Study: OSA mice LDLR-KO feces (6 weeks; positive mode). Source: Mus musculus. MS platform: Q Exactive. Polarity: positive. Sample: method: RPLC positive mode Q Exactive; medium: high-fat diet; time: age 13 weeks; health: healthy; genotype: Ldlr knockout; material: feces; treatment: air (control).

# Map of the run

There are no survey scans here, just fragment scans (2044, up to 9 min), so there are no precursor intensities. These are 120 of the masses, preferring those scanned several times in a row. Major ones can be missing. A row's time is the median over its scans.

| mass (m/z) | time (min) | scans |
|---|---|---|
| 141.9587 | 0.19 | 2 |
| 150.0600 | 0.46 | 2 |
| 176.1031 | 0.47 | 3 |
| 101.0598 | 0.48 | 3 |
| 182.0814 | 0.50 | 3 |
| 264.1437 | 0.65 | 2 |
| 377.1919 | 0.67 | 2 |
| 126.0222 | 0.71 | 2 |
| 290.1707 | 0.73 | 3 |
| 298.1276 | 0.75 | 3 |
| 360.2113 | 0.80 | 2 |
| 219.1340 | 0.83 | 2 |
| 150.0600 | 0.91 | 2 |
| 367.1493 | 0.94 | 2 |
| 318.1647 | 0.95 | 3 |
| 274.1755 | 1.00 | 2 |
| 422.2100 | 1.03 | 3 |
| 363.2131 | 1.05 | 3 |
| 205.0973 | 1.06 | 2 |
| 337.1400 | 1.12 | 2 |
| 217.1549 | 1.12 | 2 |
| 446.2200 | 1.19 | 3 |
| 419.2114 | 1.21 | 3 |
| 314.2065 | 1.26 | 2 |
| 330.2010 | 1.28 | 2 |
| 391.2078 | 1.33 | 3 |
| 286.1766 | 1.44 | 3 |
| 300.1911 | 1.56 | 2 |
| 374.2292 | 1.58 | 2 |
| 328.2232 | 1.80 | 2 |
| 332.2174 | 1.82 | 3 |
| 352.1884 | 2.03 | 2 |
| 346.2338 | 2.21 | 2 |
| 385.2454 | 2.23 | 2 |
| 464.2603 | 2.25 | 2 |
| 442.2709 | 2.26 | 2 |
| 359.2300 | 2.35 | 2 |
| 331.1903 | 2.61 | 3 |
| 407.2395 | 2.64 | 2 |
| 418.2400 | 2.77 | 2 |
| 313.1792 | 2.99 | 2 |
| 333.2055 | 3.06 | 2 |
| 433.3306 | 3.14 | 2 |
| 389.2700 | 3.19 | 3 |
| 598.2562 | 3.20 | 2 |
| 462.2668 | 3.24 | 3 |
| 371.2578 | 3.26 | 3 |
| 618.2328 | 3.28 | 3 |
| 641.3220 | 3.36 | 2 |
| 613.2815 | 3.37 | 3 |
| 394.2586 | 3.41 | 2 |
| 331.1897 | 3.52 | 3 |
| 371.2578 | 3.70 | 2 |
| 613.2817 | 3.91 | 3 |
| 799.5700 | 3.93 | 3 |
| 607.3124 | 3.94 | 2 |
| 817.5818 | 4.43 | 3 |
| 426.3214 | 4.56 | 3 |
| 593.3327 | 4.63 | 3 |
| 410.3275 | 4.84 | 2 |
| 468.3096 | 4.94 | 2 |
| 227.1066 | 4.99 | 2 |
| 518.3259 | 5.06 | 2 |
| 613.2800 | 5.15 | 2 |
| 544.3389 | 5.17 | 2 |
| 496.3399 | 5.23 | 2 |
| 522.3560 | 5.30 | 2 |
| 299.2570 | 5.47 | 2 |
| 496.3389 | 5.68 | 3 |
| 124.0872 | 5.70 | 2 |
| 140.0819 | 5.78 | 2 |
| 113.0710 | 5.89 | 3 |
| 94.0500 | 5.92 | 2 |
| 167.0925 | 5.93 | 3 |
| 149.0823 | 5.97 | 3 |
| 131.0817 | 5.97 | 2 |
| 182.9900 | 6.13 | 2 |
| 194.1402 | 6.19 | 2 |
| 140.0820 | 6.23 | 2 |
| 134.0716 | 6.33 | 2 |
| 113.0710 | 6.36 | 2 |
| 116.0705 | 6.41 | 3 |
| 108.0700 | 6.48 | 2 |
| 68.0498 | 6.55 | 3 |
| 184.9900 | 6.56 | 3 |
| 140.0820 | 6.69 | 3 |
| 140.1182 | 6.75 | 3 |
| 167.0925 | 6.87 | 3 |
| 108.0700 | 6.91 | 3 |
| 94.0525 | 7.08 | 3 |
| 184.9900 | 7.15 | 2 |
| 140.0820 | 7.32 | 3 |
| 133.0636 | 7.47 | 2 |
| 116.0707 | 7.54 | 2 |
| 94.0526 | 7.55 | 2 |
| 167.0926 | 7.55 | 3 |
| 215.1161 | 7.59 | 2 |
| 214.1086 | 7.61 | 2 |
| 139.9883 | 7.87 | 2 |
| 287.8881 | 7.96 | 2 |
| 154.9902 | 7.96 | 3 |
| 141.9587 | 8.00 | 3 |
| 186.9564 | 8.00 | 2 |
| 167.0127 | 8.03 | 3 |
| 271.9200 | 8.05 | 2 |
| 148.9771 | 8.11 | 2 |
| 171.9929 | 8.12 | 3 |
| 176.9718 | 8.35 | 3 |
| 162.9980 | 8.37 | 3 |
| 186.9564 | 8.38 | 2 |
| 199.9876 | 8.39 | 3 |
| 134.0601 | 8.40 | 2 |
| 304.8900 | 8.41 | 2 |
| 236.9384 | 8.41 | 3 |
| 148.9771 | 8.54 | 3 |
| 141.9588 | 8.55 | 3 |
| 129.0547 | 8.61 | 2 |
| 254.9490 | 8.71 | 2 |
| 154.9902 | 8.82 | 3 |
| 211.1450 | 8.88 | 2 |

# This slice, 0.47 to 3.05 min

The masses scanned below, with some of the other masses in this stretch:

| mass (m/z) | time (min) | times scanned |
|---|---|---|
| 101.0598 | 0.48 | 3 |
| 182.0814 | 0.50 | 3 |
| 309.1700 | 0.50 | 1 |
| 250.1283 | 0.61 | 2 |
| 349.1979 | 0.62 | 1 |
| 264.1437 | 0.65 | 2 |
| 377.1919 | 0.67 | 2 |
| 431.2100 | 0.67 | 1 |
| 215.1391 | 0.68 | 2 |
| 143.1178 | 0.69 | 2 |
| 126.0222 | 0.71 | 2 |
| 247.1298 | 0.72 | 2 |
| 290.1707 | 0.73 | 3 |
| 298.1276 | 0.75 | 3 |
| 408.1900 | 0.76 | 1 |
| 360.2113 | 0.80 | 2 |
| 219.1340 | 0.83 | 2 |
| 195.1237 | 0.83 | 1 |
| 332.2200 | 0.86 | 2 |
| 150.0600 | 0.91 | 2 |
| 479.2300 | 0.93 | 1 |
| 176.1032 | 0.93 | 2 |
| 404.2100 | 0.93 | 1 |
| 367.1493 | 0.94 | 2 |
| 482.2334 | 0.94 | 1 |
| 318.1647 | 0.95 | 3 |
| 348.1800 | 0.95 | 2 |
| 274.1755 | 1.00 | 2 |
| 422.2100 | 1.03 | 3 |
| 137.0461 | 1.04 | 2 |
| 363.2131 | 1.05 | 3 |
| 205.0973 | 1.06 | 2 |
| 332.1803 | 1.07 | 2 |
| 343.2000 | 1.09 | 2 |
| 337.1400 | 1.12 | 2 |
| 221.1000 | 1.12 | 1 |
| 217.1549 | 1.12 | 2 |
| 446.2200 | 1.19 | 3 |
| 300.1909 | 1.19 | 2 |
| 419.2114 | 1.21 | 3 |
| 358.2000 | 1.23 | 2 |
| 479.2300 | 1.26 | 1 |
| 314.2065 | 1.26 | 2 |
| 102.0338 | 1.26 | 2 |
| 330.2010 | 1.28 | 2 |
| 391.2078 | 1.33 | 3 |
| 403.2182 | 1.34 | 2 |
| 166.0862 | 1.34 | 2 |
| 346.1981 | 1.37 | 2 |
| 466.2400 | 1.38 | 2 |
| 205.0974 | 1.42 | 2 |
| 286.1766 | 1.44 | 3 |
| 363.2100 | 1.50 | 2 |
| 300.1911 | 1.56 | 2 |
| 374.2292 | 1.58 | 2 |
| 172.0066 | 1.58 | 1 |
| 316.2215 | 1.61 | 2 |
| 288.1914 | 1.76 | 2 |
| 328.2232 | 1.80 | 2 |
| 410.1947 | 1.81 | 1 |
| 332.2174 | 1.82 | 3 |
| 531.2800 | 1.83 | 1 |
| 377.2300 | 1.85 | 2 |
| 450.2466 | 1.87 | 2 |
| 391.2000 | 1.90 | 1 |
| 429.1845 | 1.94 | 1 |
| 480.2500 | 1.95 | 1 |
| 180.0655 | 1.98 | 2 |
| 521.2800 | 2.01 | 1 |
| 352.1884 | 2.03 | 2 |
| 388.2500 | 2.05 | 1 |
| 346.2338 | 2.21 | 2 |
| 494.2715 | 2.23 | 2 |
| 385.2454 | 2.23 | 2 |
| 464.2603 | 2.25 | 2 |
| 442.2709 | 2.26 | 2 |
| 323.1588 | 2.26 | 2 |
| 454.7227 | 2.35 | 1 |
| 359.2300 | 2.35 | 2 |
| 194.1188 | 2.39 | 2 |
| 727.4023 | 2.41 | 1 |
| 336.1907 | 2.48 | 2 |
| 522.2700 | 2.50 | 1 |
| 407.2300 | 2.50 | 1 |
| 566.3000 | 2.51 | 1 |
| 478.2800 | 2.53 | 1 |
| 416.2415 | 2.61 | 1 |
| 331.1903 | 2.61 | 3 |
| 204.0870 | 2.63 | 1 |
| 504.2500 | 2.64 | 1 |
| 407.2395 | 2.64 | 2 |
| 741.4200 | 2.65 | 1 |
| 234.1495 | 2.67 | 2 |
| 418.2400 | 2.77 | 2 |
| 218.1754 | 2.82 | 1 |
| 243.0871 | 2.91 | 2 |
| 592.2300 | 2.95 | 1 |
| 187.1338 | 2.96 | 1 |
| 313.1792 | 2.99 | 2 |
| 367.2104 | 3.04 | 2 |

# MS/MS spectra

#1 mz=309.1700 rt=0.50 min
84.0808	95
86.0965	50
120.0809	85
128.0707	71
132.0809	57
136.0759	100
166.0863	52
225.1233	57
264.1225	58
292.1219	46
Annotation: Fragments with one fitting formula: 132.0809 C9H10N+, 120.0809 C8H10N+, 86.0965 C5H12N+, 84.0808 C5H10N+.

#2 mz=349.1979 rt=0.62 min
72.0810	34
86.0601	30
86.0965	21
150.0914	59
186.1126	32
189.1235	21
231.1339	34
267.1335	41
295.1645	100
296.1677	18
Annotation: Ion C15H29N2O7+, likely [M+H]+ of C15H28N2O7; structure open. Class: Carboxylic acids and derivatives.
Fragment ions:
m/z 295.1645 C15H23N2O4+
m/z 267.1335 C13H19N2O4+
m/z 231.1339 C10H19N2O4+
m/z 189.1235 C8H17N2O3+
m/z 186.1126 C9H16NO3+
m/z 150.0914 C9H12NO+
m/z 86.0965 C5H12N+
m/z 86.0601 C4H8NO+
m/z 72.0810 C4H10N+

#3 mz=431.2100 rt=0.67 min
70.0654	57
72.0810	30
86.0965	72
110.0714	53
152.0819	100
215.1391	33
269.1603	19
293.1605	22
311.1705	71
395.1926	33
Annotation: Ion C18H31N4O8+, likely [M+H]+ of C18H30N4O8; structure open.
Chance of each structure for C18H30N4O8 [M+H]+:
CC(C)CC(NC(=O)C(Cc1c[nH]cn1)NCC1(O)OC(CO)C(O)C1O)C(=O)O (in silico): 0.06
CC(C)CC(NC(=O)C(Cc1cnc[nH]1)NC1OC(CO)C(O)C(O)C1O)C(=O)O: 0.05
CCC(C)C(NC(=O)C(Cc1c[nH]cn1)NCC1(O)OC(CO)C(O)C1O)C(=O)O (in silico): 0.03
something else: 0.86
Fragment ions:
m/z 395.1926 C18H27N4O6+
m/z 215.1391 C10H19N2O3+
m/z 152.0819 C7H10N3O+
m/z 110.0714 C5H8N3+
m/z 86.0965 C5H12N+
m/z 72.0810 C4H10N+
m/z 70.0654 C4H8N+

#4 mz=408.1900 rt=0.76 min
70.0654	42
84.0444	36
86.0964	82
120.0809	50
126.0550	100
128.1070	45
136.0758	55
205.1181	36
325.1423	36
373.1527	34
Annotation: Losses from the precursor: H2O + NH3 to 373.1527. Fragments with one fitting formula: 120.0809 C8H10N+, 86.0964 C5H12N+, 84.0444 C4H6NO+, 70.0654 C4H8N+.

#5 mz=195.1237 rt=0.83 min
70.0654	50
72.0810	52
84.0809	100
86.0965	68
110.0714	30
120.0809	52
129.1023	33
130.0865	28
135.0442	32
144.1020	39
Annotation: Fragments with one fitting formula: 120.0809 C8H10N+, 86.0965 C5H12N+, 84.0809 C5H10N+, 72.0810 C4H10N+, 70.0654 C4H8N+.

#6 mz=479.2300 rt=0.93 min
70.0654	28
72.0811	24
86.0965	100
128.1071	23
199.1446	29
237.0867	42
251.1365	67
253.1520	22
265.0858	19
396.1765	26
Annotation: Fragments with one fitting formula: 86.0965 C5H12N+, 72.0811 C4H10N+, 70.0654 C4H8N+.

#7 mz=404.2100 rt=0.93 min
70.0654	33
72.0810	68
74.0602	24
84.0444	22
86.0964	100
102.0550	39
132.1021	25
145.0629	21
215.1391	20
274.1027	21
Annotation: Fragments with one fitting formula: 102.0550 C4H8NO2+, 86.0964 C5H12N+, 84.0444 C4H6NO+, 74.0602 C3H8NO+, 72.0810 C4H10N+, 70.0654 C4H8N+.

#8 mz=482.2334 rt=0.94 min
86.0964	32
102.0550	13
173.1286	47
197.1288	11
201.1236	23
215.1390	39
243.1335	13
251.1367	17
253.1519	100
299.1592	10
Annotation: Best ion formula, uncertain: C19H36N3O11+.
Fragment ions:
m/z 299.1592 C14H23N2O5+
m/z 243.1335 C11H19N2O4+
m/z 215.1390 C10H19N2O3+
m/z 201.1236 C9H17N2O3+
m/z 197.1288 C10H17N2O2+
m/z 173.1286 C8H17N2O2+
m/z 102.0550 C4H8NO2+
m/z 86.0964 C5H12N+

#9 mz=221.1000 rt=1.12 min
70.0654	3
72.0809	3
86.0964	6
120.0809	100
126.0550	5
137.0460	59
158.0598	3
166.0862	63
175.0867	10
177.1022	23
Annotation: Fragments with one fitting formula: 86.0964 C5H12N+.

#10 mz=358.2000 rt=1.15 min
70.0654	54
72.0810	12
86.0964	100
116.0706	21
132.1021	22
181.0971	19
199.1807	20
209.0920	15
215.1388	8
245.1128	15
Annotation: [M+H]+ of C16H27N3O6; a weak lead is Ile-Pro-Glu, CCC(C)C(N)C(=O)N1CCCC1C(=O)NC(CCC(=O)O)C(=O)O or something close to it.
Fragment ions:
m/z 245.1128 C10H17N2O5+
m/z 215.1388 C10H19N2O3+
m/z 209.0920 C10H13N2O3+
m/z 199.1807 C11H23N2O+
m/z 181.0971 C9H13N2O2+
m/z 132.1021 C6H14NO2+
m/z 116.0706 C5H10NO2+
m/z 86.0964 C5H12N+
m/z 72.0810 C4H10N+
m/z 70.0654 C4H8N+

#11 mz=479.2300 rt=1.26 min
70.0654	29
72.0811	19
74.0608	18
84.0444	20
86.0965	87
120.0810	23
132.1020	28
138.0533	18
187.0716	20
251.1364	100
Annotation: Fragments with one fitting formula: 120.0810 C8H10N+, 86.0965 C5H12N+, 84.0444 C4H6NO+, 74.0608 C3H8NO+, 72.0811 C4H10N+, 70.0654 C4H8N+.

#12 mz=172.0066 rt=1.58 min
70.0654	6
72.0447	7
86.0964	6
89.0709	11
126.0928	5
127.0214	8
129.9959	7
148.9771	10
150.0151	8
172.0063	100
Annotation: Losses from the precursor: C2H2O to 129.9959.

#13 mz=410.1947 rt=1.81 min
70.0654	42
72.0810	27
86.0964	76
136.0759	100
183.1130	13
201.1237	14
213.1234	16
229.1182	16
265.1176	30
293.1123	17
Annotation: Ion C19H28N3O7+, likely [M+H]+ of C19H27N3O7; structure open.
Chance of each structure for C19H27N3O7 [M+H]+:
Tyr-Glu-Val, CC(C)C(NC(=O)C(CCC(=O)O)NC(=O)C(N)Cc1ccc(O)cc1)C(=O)O: 0.14
Glu-Tyr-Val, CC(C)C(NC(=O)C(Cc1ccc(O)cc1)NC(=O)C(N)CCC(=O)O)C(=O)O: 0.05
something else: 0.81
Fragment ions:
m/z 293.1123 C14H17N2O5+
m/z 265.1176 C13H17N2O4+
m/z 229.1182 C10H17N2O4+
m/z 213.1234 C10H17N2O3+
m/z 201.1237 C9H17N2O3+
m/z 183.1130 C9H15N2O2+
m/z 136.0759 C8H10NO+
m/z 86.0964 C5H12N+
m/z 72.0810 C4H10N+
m/z 70.0654 C4H8N+

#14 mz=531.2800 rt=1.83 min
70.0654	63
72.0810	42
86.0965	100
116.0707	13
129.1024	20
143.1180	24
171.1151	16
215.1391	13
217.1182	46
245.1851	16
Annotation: Fragments with one fitting formula: 116.0707 C5H10NO2+, 86.0965 C5H12N+, 72.0810 C4H10N+, 70.0654 C4H8N+.

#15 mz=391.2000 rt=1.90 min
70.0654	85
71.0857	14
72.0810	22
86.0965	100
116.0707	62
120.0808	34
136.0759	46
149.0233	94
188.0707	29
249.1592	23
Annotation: Best ion formula, uncertain: C19H27N4O5+. Another ion of the same compound would help confirm this.
Fragment ions:
m/z 249.1592 C14H21N2O2+
m/z 188.0707 C11H10NO2+
m/z 149.0233 C8H5O3+
m/z 136.0759 C8H10NO+
m/z 120.0808 C8H10N+
m/z 116.0707 C5H10NO2+
m/z 86.0965 C5H12N+
m/z 72.0810 C4H10N+
m/z 71.0857 C5H11+
m/z 70.0654 C4H8N+

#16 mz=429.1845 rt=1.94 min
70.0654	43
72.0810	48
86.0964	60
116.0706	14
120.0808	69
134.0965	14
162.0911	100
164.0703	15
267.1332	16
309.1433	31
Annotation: Losses from the precursor: C6H10O5 to 267.1332. Fragments with one fitting formula: 134.0965 C9H12N+, 120.0808 C8H10N+, 116.0706 C5H10NO2+, 86.0964 C5H12N+, 72.0810 C4H10N+, 70.0654 C4H8N+.

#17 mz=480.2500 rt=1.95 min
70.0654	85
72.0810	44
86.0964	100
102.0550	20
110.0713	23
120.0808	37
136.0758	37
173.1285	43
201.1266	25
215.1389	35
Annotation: Fragments with one fitting formula: 120.0808 C8H10N+, 102.0550 C4H8NO2+, 86.0964 C5H12N+, 72.0810 C4H10N+, 70.0654 C4H8N+.

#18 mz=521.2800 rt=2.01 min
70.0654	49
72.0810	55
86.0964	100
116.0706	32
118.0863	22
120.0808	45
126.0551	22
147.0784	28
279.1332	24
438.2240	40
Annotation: Fragments with one fitting formula: 120.0808 C8H10N+, 118.0863 C5H12NO2+, 116.0706 C5H10NO2+, 86.0964 C5H12N+, 72.0810 C4H10N+, 70.0654 C4H8N+.

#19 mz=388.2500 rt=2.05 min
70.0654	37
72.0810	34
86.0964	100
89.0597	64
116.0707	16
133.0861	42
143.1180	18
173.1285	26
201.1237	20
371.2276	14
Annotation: Fragments with one fitting formula: 116.0707 C5H10NO2+, 89.0597 C4H9O2+, 86.0964 C5H12N+, 72.0810 C4H10N+, 70.0654 C4H8N+.

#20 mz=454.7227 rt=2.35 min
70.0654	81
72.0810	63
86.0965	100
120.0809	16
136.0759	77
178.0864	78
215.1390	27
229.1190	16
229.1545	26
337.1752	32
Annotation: Fragments with one fitting formula: 120.0809 C8H10N+, 86.0965 C5H12N+, 72.0810 C4H10N+, 70.0654 C4H8N+.

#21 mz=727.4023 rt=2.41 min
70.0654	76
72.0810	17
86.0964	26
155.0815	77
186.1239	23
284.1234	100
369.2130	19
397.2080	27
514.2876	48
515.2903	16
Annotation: Fragments with one fitting formula: 86.0964 C5H12N+, 72.0810 C4H10N+, 70.0654 C4H8N+.

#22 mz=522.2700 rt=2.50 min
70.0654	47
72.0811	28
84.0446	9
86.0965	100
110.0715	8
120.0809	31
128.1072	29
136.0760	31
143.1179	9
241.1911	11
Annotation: Fragments with one fitting formula: 120.0809 C8H10N+, 86.0965 C5H12N+, 84.0446 C4H6NO+, 72.0811 C4H10N+, 70.0654 C4H8N+.

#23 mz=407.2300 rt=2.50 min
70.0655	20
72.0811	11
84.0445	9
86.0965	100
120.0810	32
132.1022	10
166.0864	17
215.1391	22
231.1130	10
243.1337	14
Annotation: [M+H]+ of C20H30N4O5; a weak lead is Gln-Leu-Phe, CC(C)CC(NC(=O)C(N)CCC(N)=O)C(=O)NC(Cc1ccccc1)C(=O)O or something close to it. Class: Polypeptides.
Fragment ions:
m/z 243.1337 C11H19N2O4+
m/z 231.1130 C13H15N2O2+
m/z 215.1391 C10H19N2O3+
m/z 166.0864 C9H12NO2+
m/z 132.1022 C6H14NO2+
m/z 120.0810 C8H10N+
m/z 86.0965 C5H12N+
m/z 84.0445 C4H6NO+
m/z 72.0811 C4H10N+
m/z 70.0655 C4H8N+

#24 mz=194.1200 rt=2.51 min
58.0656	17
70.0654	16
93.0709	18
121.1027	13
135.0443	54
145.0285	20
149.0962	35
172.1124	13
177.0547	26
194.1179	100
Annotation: Fragments with one fitting formula: 93.0709 C7H9+, 58.0656 C3H8N+.

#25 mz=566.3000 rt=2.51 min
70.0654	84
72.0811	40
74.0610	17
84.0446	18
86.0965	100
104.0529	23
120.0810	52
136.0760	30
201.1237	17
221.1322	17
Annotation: Fragments with one fitting formula: 120.0810 C8H10N+, 86.0965 C5H12N+, 84.0446 C4H6NO+, 74.0610 C3H8NO+, 72.0811 C4H10N+, 70.0654 C4H8N+.

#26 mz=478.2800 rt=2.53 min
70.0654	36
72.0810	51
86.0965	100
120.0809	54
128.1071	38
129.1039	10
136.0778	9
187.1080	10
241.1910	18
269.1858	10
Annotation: Fragments with one fitting formula: 120.0809 C8H10N+, 86.0965 C5H12N+, 72.0810 C4H10N+, 70.0654 C4H8N+.

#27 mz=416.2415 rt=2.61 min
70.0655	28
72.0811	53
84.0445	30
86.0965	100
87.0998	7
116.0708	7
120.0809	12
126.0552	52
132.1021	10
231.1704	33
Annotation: Fragments with one fitting formula: 120.0809 C8H10N+, 116.0708 C5H10NO2+, 86.0965 C5H12N+, 84.0445 C4H6NO+, 72.0811 C4H10N+, 70.0655 C4H8N+.

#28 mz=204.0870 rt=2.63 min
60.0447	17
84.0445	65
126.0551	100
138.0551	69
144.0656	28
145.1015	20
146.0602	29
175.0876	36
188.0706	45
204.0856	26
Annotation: [M+H-H2O]+ of C8H15NO6; a weak lead is N-acetylglucosamine, CC(=O)NC1C(O)OC(CO)C(O)C1O or something close to it. Class: Organooxygen compounds.
Chance of each structure for C8H15NO6 [M+H-H2O]+:
N-acetylglucosamine, CC(=O)NC1C(O)OC(CO)C(O)C1O: 0.34
N-Acetyl-D-Mannosamine, CC(=O)NC(C=O)C(O)C(O)C(O)CO: 0.04
CC(=O)NC1C(O)C(O)OC(CO)C1O: 0.03
something else: 0.59
Fragment ions:
m/z 204.0856 C8H14NO5+ (precursor)
m/z 144.0656 C6H10NO3+
m/z 138.0551 C7H8NO2+
m/z 126.0551 C6H8NO2+
m/z 84.0445 C4H6NO+
m/z 60.0447 C2H6NO+

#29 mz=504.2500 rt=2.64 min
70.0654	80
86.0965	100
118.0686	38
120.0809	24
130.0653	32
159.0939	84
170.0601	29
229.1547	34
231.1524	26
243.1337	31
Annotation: Best ion formula, uncertain: C24H34N5O7+.
Fragment ions:
m/z 243.1337 C11H19N2O4+
m/z 229.1547 C11H21N2O3+
m/z 170.0601 C11H8NO+
m/z 130.0653 C9H8N+
m/z 120.0809 C8H10N+
m/z 86.0965 C5H12N+
m/z 70.0654 C4H8N+

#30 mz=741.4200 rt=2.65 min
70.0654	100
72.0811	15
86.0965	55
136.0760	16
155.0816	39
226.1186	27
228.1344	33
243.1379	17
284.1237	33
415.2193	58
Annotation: Fragments with one fitting formula: 86.0965 C5H12N+, 72.0811 C4H10N+, 70.0654 C4H8N+.

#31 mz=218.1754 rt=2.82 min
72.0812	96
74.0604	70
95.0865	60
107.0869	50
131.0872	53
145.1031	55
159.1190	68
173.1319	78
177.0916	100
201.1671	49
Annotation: Best ion formula, uncertain: C11H24NO3+.

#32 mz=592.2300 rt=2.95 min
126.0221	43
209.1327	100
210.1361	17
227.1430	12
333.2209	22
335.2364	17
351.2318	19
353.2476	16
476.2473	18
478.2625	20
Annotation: Unassigned.

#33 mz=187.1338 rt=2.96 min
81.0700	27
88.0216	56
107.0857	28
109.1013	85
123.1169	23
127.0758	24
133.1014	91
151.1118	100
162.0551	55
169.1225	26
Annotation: Best ion formula, uncertain: C10H19O3+. This spectrum alone may not be enough to confirm it.
Fragment ions:
m/z 169.1225 C10H17O2+
m/z 151.1118 C10H15O+
m/z 133.1014 C10H13+
m/z 127.0758 C7H11O2+
m/z 123.1169 C9H15+
m/z 109.1013 C8H13+
m/z 107.0857 C8H11+
m/z 81.0700 C6H9+

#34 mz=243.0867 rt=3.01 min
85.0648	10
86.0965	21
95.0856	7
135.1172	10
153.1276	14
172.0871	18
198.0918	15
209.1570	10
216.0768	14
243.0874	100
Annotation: Best ion formula, uncertain: C12H11N4O2+. This scan alone may not settle the call.

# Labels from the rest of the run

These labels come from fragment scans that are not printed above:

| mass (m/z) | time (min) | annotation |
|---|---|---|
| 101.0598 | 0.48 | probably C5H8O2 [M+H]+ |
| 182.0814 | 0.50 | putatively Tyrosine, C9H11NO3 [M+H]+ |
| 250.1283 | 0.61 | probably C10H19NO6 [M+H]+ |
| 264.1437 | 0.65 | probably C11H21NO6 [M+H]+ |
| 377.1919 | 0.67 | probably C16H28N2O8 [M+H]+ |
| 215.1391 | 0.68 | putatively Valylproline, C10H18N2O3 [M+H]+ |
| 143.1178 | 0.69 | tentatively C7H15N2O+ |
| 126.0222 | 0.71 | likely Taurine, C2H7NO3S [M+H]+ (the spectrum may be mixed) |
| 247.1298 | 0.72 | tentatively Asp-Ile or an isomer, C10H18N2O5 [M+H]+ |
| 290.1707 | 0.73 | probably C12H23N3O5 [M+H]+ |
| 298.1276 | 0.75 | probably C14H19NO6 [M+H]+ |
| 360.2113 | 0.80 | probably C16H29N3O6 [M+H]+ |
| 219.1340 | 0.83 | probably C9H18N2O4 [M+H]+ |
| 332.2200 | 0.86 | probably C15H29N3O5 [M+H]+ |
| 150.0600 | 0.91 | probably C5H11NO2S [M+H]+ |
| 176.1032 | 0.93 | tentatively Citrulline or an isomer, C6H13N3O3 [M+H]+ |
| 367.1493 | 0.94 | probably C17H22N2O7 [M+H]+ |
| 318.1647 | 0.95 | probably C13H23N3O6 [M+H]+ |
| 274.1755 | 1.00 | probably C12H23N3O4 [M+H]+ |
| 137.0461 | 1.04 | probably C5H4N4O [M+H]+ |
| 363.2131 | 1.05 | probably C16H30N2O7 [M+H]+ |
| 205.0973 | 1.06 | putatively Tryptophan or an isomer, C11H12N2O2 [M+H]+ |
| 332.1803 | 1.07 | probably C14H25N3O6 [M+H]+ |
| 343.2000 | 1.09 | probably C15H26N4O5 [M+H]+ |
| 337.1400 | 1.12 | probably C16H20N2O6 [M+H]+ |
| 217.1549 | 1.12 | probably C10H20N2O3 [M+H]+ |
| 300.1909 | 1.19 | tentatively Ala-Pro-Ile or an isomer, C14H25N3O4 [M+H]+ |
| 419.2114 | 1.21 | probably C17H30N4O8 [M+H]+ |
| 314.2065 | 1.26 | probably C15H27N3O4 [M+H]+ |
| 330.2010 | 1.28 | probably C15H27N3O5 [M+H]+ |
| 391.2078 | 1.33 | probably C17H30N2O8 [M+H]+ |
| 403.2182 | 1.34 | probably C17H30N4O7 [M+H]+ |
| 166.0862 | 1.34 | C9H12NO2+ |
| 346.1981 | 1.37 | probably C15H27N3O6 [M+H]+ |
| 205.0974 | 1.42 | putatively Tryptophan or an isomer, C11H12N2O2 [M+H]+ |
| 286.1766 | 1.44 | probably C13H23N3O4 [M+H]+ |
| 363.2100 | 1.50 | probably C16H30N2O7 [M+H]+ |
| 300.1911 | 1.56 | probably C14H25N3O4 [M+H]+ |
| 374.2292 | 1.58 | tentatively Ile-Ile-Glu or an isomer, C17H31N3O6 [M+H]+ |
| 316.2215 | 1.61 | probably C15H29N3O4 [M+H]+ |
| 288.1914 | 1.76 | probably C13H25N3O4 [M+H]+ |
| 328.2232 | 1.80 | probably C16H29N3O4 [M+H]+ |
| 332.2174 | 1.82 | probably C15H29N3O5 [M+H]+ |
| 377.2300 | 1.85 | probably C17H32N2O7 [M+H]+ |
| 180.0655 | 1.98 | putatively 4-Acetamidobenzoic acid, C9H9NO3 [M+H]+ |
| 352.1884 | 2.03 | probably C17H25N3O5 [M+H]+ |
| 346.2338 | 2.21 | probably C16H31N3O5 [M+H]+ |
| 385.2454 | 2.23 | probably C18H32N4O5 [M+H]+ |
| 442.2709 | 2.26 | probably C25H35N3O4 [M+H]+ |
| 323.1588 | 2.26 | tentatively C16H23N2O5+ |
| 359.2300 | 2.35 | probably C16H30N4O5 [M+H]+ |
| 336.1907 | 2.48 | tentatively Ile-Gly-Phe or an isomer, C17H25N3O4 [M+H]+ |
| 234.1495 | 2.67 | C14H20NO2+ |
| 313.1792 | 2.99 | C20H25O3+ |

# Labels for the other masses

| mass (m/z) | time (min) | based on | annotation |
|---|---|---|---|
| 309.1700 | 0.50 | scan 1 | not assigned |
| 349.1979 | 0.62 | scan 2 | probably C15H28N2O7 [M+H]+ |
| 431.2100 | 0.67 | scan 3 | probably C18H30N4O8 [M+H]+ |
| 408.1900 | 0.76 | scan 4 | not assigned |
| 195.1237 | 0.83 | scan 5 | not assigned |
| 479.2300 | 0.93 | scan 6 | not assigned |
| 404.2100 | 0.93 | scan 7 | not assigned |
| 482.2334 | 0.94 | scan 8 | tentatively C19H36N3O11+ |
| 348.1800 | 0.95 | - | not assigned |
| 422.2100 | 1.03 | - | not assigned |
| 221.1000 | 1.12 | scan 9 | not assigned |
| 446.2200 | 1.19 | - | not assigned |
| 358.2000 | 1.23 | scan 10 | tentatively Ile-Pro-Glu or an isomer, C16H27N3O6 [M+H]+ |
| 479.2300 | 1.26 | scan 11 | not assigned |
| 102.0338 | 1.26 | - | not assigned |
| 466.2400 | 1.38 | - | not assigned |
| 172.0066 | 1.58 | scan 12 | not assigned |
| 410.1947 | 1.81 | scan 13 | probably C19H27N3O7 [M+H]+ |
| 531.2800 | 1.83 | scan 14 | not assigned |
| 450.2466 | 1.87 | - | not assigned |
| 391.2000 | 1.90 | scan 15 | tentatively C19H27N4O5+ |
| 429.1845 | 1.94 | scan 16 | not assigned |
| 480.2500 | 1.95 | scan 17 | not assigned |
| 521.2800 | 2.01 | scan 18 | not assigned |
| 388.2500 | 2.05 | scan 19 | not assigned |
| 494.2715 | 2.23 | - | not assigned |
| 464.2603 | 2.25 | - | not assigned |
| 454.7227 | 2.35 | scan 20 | not assigned |
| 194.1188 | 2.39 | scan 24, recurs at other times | not assigned (perhaps background, or a peak's tail) |
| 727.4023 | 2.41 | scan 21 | not assigned |
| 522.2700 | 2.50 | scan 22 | not assigned |
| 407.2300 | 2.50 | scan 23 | tentatively Gln-Leu-Phe or an isomer, C20H30N4O5 [M+H]+ |
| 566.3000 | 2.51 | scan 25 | not assigned |
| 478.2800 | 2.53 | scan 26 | not assigned |
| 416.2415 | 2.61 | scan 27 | not assigned |
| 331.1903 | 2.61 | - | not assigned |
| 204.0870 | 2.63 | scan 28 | tentatively N-acetylglucosamine or an isomer, C8H15NO6 [M+H-H2O]+ |
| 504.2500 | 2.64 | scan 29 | tentatively C24H34N5O7+ |
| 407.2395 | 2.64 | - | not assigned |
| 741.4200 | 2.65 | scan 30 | not assigned |
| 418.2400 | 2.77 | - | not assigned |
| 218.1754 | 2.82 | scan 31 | tentatively C11H24NO3+ |
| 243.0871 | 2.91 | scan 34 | tentatively C12H11N4O2+ |
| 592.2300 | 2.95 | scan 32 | not assigned |
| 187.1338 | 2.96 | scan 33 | tentatively C10H19O3+ |
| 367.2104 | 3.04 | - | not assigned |